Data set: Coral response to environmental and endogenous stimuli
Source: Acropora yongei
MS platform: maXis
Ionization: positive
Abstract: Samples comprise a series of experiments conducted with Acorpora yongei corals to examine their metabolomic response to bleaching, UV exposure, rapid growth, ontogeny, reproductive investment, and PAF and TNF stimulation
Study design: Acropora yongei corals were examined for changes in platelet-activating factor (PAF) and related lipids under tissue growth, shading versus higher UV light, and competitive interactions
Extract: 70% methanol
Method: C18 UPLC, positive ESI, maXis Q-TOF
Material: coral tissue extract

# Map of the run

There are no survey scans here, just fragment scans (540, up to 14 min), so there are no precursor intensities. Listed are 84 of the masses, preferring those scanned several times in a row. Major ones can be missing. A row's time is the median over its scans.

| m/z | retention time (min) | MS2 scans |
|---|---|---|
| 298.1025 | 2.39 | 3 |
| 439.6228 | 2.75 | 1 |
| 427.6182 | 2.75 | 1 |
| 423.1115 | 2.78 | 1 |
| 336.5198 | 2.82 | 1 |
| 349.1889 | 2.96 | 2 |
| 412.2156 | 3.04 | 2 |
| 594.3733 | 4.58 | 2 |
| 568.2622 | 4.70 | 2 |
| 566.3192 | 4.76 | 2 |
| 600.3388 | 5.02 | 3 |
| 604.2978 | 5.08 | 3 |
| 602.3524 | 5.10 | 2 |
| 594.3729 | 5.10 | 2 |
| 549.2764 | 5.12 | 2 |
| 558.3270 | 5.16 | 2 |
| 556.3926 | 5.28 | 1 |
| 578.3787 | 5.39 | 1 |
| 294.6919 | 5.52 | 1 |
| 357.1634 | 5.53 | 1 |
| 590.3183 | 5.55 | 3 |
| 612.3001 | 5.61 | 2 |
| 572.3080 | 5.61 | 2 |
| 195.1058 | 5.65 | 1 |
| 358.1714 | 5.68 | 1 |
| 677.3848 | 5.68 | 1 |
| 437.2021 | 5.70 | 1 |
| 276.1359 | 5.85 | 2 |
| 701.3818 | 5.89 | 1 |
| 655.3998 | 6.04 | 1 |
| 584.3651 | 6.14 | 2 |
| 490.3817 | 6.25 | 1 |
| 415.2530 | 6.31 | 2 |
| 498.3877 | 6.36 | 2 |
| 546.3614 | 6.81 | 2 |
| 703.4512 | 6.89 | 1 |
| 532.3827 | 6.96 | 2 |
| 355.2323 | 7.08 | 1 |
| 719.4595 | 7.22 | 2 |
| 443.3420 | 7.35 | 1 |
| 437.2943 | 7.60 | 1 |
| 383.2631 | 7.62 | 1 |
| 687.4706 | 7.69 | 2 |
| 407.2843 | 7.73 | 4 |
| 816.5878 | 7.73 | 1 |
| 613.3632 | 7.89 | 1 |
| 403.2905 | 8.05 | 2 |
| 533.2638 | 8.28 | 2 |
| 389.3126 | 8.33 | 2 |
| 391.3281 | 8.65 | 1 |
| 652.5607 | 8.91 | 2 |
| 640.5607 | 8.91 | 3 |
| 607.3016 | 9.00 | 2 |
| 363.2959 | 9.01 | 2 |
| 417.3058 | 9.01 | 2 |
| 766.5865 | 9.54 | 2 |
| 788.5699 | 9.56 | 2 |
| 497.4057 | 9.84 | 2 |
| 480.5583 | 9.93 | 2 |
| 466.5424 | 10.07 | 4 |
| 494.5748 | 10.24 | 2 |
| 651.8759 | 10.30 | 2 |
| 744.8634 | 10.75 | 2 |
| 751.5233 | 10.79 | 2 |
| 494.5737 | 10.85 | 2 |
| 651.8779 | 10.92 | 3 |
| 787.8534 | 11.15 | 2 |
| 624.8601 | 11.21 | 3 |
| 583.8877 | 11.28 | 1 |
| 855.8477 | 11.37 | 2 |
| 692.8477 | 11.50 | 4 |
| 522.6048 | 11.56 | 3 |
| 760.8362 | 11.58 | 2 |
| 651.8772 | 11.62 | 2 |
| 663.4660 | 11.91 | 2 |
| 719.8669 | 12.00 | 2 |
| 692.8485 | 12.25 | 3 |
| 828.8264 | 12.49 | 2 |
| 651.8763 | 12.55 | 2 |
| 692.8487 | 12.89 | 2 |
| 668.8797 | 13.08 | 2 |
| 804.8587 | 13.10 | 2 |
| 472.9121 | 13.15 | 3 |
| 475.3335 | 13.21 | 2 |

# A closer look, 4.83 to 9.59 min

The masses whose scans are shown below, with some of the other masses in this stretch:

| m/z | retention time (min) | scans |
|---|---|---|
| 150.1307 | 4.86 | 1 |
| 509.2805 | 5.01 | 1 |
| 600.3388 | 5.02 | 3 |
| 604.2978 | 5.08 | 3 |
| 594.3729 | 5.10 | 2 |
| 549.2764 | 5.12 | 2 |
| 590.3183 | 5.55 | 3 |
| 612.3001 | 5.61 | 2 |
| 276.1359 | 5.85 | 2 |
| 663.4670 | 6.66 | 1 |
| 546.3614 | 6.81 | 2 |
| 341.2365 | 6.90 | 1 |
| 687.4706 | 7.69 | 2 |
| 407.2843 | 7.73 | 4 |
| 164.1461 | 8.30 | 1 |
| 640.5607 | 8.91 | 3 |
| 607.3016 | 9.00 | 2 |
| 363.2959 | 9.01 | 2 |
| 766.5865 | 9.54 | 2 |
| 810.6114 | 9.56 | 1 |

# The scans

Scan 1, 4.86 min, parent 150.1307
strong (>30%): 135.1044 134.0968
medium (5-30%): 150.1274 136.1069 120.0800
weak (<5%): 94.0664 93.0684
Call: Best ion formula, uncertain: C10H16N+. (p = 0.90).
Assigned peaks: 93.0684 = C7H9+ (loss of C3H7N); 94.0664 = C6H8N+ (loss of C4H8); 120.0800 = C8H10N+ (loss of C2H6); 134.0968 = C9H12N+ (loss of CH4); 150.1274 = C10H16N+ (precursor)

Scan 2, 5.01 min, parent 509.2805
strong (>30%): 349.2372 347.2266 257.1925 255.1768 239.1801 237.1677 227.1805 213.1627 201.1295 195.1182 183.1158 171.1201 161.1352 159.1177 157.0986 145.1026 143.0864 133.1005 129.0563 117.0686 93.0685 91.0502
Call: Best ion formula, uncertain: C27H41O9+. This scan alone may not settle the call. (p = 0.60).
Assigned peaks: 93.0685 = C7H9+; 117.0686 = C9H9+; 129.0563 = C6H9O3+; 133.1005 = C10H13+; 143.0864 = C11H11+; 145.1026 = C11H13+; 159.1177 = C12H15+; 183.1158 = C14H15+; 195.1182 = C15H15+; 201.1295 = C14H17O+; 213.1627 = C16H21+; 227.1805 = C17H23+; 237.1677 = C11H25O5+; 239.1801 = C18H23+; 255.1768 = C18H23O+; 257.1925 = C18H25O+; 349.2372 = C21H33O4+ (loss of C6H8O5)

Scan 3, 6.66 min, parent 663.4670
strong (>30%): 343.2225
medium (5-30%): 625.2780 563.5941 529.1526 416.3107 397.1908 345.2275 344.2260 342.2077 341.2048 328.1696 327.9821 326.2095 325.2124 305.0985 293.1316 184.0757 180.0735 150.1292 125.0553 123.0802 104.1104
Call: Best ion formula, uncertain: C40H64NaO6+. This scan alone may not settle the call. (p = 0.77).
Assigned peaks: 123.0802 = C8H11O+; 341.2048 = C20H30NaO3+; 343.2225 = C20H32NaO3+

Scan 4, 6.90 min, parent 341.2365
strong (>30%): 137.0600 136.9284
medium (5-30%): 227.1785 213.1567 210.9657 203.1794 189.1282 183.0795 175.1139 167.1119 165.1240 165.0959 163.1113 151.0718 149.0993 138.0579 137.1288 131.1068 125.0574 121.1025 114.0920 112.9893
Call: Best ion formula, uncertain: C19H33O5+. This scan alone may not settle the call. Much of the strong signal is not assigned to this ion.

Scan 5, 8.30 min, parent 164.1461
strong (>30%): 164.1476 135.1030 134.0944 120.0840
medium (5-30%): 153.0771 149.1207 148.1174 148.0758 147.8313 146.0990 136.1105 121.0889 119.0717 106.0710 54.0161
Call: Ion C11H18N+, likely [M+H]+ of C11H17N; structure open.

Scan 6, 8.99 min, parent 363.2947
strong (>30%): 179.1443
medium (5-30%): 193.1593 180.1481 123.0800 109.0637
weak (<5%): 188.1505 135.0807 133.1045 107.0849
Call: Best ion formula, uncertain: C23H39O3+. (p = 0.66).
Assigned peaks: 107.0849 = C8H11+; 109.0637 = C7H9O+; 123.0800 = C8H11O+; 179.1443 = C12H19O+ (loss of C11H20O2); 193.1593 = C13H21O+ (loss of C10H18O2)

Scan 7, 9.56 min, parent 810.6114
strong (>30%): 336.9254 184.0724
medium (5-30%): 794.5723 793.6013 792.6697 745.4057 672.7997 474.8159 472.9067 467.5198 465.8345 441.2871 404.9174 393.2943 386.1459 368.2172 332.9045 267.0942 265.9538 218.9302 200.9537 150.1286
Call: A weak lead: PC 38:4, C46H84NO8P, [M+H]+. This scan alone may not settle the call. (p = 0.66).
Assigned peaks: 150.1286 = C10H16N+; 184.0724 = C5H15NO4P+; 467.5198 = C32H67O+; 794.5723 = C45H81NO8P+ (loss of CH4)

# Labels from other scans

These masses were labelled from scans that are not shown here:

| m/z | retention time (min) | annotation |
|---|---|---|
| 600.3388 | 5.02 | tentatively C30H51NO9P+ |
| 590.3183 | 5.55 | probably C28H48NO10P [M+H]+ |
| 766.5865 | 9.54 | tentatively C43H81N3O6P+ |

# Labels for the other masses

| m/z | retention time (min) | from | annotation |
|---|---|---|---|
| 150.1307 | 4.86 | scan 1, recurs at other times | tentatively C10H16N+ (perhaps background, or a peak's tail) |
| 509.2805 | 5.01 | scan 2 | tentatively C27H41O9+ |
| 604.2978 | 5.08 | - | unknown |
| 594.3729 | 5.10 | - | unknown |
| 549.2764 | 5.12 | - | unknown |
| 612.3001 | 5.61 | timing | probably [M+Na]+ of the molecule that gives 590.3183 (C28H48NO10P) |
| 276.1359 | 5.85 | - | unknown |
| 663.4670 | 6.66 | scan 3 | tentatively C40H64NaO6+ |
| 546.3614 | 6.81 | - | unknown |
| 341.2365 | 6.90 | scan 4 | tentatively C19H33O5+ (the spectrum may be mixed) |
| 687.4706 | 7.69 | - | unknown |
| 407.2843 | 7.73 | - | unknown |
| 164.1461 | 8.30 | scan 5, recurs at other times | probably C11H17N [M+H]+ (perhaps background, or a peak's tail) |
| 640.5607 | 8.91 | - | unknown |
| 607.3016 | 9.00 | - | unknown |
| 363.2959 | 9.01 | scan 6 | tentatively C23H39O3+ |
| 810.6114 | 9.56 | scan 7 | tentatively PC 38:4, C46H84NO8P [M+H]+ |

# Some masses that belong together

- At 5.55 min, 2 masses probably come from one molecule, C28H48NO10P: 590.3183 [M+H]+ and 612.3001 [M+Na]+.